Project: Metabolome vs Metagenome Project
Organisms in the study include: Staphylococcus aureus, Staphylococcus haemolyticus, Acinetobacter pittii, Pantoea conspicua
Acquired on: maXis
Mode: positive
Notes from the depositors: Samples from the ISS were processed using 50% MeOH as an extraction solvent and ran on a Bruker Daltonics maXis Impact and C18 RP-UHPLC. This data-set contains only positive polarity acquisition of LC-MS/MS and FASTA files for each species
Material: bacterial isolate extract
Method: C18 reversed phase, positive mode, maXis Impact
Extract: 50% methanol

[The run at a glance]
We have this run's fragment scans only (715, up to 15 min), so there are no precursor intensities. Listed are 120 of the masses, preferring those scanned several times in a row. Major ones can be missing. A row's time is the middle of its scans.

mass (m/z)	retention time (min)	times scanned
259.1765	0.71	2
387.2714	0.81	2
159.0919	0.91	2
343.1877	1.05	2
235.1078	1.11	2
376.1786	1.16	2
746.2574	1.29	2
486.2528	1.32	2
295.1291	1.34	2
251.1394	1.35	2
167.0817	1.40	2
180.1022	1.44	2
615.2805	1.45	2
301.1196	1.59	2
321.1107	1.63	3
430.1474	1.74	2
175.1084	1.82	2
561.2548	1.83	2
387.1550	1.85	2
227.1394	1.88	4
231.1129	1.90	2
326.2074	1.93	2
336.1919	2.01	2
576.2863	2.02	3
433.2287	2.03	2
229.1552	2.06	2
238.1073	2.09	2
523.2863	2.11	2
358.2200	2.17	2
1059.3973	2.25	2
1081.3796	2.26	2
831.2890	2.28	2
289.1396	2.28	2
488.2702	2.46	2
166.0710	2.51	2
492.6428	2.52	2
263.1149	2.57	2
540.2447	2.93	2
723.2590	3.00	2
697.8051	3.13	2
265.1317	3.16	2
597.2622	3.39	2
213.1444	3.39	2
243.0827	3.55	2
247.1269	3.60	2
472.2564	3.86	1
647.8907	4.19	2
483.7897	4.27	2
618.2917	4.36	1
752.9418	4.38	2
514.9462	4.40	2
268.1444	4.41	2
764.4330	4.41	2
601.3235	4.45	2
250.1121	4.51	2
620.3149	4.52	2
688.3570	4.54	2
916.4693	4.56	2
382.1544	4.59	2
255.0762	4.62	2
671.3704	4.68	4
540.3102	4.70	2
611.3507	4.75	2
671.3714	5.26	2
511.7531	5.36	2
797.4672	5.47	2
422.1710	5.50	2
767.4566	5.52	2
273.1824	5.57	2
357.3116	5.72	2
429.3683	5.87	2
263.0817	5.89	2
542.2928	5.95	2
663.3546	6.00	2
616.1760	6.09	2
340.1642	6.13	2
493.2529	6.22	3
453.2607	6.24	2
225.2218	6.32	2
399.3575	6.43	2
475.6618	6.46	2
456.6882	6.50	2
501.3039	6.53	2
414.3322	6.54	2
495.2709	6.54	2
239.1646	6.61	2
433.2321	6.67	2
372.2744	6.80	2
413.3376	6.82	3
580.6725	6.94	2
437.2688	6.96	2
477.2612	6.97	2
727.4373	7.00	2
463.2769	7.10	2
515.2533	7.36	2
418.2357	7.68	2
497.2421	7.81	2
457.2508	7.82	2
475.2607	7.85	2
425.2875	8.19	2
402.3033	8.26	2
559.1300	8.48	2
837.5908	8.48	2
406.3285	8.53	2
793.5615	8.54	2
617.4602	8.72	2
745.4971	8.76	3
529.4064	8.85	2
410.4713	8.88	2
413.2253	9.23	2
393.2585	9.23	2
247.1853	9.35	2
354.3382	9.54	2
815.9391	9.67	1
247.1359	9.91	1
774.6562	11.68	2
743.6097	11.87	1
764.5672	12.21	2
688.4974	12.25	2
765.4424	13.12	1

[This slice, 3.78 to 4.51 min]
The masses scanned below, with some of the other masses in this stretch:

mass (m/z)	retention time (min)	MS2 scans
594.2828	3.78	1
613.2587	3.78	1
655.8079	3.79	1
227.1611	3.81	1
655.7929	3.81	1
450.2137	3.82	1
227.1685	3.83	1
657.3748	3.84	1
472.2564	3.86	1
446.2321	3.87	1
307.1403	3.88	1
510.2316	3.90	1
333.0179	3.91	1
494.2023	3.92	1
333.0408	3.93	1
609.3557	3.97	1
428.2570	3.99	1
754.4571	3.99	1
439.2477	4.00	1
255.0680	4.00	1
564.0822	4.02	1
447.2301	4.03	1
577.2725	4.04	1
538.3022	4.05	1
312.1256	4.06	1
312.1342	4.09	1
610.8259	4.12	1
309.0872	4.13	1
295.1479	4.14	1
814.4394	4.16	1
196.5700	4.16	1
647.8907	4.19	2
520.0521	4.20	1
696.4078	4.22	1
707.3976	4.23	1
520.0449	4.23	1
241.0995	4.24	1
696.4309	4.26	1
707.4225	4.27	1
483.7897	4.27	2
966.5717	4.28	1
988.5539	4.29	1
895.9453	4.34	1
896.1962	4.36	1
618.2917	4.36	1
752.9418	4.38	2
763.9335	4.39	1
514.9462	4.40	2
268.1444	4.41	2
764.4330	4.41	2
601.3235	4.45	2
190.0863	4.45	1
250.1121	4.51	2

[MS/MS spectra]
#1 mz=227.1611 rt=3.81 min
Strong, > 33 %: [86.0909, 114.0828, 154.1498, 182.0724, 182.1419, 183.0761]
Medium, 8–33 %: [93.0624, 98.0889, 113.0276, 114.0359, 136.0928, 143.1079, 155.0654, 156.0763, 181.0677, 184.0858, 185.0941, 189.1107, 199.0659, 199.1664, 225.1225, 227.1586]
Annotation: Possibly a dimer of the ion at 114.0828. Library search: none. No formula scored well. Neutral losses: CO to 199.1664. Small ions: 156.0763 C6H10N3O2+.

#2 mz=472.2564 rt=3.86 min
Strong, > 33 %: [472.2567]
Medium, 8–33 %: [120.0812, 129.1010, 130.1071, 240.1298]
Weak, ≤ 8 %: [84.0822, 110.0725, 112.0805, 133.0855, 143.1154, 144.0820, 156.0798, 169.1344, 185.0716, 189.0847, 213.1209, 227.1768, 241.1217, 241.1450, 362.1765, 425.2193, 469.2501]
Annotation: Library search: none. No formula scored well. Small ions: 169.1344 C9H17N2O+, 156.0798 C11H10N+, 120.0812 C8H10N+.

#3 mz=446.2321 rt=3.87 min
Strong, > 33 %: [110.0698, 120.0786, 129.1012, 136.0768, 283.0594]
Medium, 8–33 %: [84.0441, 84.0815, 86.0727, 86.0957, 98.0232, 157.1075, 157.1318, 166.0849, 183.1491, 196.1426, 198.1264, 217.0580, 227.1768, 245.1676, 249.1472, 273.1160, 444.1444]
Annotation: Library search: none. No formula scored well. Small ions: 157.1075 C6H13N4O+, 98.0232 C4H4NO2+, 86.0957 C5H12N+, 84.0815 C5H10N+, 84.0441 C4H6NO+.

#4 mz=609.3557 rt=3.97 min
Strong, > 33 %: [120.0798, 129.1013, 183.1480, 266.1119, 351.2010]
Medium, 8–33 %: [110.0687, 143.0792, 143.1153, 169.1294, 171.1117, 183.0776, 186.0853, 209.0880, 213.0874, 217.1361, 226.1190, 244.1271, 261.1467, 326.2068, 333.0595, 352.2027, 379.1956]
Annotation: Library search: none. No formula scored well. Small ions: 120.0798 C8H10N+.

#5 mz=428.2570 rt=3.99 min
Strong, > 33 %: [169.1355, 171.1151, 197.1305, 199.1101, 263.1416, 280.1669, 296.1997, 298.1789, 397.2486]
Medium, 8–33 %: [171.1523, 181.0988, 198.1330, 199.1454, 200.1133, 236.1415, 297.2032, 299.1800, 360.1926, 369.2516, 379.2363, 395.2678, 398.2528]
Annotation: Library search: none. Candidate ion formulas, none certain: C22H39NO5P+, score 0.41. Neutral losses: C5H8 to 360.1926.

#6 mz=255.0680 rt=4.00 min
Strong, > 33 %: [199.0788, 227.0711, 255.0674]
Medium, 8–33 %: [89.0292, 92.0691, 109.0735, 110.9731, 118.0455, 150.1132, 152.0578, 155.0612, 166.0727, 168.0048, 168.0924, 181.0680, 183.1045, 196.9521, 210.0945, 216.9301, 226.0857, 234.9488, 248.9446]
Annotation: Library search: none. No formula scored well. Neutral losses: C2H2O3 to 181.0680.

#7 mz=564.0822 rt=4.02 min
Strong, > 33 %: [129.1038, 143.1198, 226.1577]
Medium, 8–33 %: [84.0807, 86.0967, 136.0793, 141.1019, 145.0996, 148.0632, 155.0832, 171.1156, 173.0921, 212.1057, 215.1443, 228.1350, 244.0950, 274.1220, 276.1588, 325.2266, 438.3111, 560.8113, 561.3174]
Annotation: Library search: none. No formula scored well. Small ions: 86.0967 C5H12N+, 84.0807 C5H10N+.

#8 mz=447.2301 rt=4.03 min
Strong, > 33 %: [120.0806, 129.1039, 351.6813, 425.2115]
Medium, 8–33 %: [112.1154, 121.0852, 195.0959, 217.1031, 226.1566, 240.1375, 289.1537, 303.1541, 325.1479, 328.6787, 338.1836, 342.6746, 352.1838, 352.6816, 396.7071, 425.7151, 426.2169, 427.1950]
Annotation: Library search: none. No formula scored well. Small ions: 120.0806 C8H10N+.

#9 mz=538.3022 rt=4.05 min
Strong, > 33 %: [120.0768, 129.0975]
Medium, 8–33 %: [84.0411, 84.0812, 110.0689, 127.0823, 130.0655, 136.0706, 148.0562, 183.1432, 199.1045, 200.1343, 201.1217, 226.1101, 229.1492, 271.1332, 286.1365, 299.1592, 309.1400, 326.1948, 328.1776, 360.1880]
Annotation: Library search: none. No formula scored well. Small ions: 130.0655 C9H8N+, 84.0812 C5H10N+.

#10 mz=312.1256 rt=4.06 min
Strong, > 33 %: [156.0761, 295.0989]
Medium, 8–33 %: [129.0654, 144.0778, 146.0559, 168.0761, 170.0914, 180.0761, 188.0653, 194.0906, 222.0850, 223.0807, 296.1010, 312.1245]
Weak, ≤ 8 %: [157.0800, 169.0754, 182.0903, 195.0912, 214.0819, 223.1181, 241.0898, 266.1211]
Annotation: Fragments: 295.0989 C13H20NaO4S+, 241.0898 C12H17O3S+, 144.0778 C8H11NNa+. Formula only (level 4): C13H23NO4S, [M+Na]+.

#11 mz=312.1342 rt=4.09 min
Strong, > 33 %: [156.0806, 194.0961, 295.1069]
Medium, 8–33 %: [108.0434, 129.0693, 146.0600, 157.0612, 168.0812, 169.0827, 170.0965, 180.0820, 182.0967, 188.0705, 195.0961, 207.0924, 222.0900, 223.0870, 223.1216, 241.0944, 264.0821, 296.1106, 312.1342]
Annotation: Peaks explained: 295.1069 C17H15N2O3+, 194.0961 C14H12N+, 156.0806 C11H10N+. Composition C17H18N3O3+; not identified further.

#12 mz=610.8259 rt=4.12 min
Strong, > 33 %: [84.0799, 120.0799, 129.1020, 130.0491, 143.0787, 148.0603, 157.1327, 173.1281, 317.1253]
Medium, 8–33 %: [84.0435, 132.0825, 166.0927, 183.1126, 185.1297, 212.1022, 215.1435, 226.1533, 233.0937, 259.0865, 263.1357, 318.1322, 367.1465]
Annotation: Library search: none. No formula scored well. Small ions: 130.0491 C5H8NO3+, 120.0799 C8H10N+, 84.0799 C5H10N+, 84.0435 C4H6NO+.

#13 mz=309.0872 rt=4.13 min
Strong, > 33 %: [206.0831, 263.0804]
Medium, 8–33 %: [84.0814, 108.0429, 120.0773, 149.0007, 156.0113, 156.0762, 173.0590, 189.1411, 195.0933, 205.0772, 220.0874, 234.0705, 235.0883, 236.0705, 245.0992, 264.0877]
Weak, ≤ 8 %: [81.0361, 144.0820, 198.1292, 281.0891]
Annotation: Assigned ions: 263.0804 C16H11N2O2+, 236.0705 C15H10NO2+, 173.0590 C11H9O2+. Best ion formula, uncertain: C17H13N2O4+.
Structure candidates for C17H12N2O4 [M+H]+, most likely first:
Flazin, O=C(O)c1cc2c([nH]c3ccccc32)c(-c2ccc(CO)o2)n1 0.47
Chaetominedione, O=c1[nH]c(O)c2cc3ccccc3nc2c1-c1ccc(CO)o1 0.08
other 0.45

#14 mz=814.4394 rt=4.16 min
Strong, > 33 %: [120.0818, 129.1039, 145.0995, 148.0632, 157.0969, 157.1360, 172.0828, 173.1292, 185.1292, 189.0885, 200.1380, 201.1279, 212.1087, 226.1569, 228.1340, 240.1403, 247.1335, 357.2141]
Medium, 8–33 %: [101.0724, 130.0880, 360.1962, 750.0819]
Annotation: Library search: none. No formula scored well.

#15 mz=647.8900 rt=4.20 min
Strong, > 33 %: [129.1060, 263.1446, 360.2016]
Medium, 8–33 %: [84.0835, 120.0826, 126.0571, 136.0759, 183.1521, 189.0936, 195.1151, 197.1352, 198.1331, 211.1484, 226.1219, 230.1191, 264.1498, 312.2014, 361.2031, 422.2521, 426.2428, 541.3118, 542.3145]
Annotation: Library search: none. No formula scored well. Small ions: 136.0759 C8H10NO+.

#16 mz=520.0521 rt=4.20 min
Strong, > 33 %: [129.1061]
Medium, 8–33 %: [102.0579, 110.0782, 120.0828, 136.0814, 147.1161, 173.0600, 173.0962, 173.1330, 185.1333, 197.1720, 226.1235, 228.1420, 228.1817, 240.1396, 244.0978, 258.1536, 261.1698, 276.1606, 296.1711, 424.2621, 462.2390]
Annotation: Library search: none. No formula scored well. Small ions: 173.1330 C13H17+, 147.1161 C11H15+.

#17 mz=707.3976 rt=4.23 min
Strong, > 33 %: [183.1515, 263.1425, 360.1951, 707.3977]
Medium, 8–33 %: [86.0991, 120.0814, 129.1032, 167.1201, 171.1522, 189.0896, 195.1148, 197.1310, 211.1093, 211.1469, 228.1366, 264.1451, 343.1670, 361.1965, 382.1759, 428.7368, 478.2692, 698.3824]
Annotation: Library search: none. No formula scored well. Small ions: 120.0814 C8H10N+.

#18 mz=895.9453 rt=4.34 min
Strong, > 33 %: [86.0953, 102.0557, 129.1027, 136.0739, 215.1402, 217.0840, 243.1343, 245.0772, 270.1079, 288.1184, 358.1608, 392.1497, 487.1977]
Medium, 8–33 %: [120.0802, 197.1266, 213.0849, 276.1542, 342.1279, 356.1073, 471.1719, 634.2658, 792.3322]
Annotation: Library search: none. No formula scored well. Small ions: 129.1027 C6H13N2O+, 120.0802 C8H10N+, 102.0557 C4H8NO2+.

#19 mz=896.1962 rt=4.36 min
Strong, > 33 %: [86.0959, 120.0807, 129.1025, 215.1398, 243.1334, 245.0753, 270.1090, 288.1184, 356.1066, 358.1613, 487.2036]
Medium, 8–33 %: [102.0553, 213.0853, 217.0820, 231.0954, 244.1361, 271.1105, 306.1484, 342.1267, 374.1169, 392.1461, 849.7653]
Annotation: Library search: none. No formula scored well. Small ions: 129.1025 C6H13N2O+, 120.0807 C8H10N+, 102.0553 C4H8NO2+, 86.0959 C5H12N+.

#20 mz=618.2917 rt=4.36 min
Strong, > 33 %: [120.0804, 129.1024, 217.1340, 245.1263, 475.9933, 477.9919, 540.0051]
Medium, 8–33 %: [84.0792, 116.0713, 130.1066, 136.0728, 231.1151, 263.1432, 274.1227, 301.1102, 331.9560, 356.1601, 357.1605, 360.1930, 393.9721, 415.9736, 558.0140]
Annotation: Assigned ions: 217.1340 C13H17N2O+, 129.1024 C6H13N2O+, 120.0804 C8H10N+. Ion C33H40N5O7+, likely [M+H]+ of C33H39N5O7; structure open.

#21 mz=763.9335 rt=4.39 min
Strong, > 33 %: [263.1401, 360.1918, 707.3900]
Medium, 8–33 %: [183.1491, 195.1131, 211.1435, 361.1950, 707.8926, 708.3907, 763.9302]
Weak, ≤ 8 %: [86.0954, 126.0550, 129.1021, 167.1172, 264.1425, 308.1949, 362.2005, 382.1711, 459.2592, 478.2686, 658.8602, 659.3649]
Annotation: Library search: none. No formula scored well. Small ions: 126.0550 C6H8NO2+, 86.0954 C5H12N+.

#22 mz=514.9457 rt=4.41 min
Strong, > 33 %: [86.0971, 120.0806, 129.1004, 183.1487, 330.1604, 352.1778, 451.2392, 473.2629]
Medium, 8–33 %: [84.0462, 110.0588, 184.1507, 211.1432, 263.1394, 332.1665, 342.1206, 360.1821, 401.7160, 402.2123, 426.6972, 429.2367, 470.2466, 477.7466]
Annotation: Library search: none. No formula scored well. Small ions: 120.0806 C8H10N+, 86.0971 C5H12N+.

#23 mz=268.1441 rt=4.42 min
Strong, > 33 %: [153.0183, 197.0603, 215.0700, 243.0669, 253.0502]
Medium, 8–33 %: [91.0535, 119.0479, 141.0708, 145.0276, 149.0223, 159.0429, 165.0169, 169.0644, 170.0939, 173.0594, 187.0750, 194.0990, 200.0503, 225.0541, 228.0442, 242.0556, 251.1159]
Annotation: Composition C16H18N3O+; not identified further. A better scan would help confirm this. Much of the strong signal is not assigned to this ion.

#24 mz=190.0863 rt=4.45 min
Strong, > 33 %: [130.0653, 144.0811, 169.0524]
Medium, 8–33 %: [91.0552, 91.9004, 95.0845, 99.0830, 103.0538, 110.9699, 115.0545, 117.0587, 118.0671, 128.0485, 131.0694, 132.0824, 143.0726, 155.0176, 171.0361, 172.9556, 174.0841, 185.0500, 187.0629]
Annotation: Fragments: 144.0811 C10H10N+, 130.0653 C9H8N+, 115.0545 C9H7+, 103.0538 C8H7+. Ion C11H12NO2+, likely [M+H]+ of C11H11NO2; structure open.
Structure candidates for C11H11NO2 [M+H]+, most likely first:
Indole-3-propionic acid, O=C(O)CCc1c[nH]c2ccccc12 0.22
other 0.78

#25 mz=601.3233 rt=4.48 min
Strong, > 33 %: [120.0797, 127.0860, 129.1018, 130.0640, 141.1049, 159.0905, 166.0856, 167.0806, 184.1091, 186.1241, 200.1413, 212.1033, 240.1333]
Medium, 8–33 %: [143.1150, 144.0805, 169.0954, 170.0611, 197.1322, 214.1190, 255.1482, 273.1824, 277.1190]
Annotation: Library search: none. No formula scored well. Small ions: 144.0805 C10H10N+.

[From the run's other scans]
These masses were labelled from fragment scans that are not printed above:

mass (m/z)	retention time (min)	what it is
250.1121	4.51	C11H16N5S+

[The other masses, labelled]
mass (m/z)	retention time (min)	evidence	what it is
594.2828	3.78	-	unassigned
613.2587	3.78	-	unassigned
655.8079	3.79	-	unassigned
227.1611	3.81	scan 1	unassigned
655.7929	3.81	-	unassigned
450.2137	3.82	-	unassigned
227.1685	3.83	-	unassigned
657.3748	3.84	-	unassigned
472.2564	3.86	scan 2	unassigned
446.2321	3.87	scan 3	unassigned
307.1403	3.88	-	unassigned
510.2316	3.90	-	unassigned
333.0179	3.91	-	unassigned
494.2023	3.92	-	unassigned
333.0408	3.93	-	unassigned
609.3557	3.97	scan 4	unassigned
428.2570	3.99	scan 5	unassigned
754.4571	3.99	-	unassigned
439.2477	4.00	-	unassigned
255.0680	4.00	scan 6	unassigned
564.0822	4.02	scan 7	unassigned
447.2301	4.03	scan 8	unassigned
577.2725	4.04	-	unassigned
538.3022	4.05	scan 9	unassigned
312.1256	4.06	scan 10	probably C13H23NO4S [M+Na]+
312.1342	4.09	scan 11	C17H18N3O3+
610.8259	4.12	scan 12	unassigned
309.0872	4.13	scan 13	tentatively C17H13N2O4+
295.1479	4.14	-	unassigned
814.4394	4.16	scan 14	unassigned
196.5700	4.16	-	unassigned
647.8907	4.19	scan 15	unassigned
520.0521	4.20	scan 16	unassigned
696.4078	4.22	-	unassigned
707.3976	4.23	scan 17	unassigned
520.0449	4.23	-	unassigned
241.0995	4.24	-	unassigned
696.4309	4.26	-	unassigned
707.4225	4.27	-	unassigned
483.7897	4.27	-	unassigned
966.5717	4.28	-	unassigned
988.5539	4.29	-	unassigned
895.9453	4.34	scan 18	unassigned
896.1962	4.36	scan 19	unassigned
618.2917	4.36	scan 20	probably C33H39N5O7 [M+H]+
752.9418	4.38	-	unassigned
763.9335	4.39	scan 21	unassigned
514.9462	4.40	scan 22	unassigned
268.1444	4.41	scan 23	probably C16H18N3O+ (the spectrum may be mixed)
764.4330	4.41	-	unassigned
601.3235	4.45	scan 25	unassigned
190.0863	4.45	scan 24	probably C11H11NO2 [M+H]+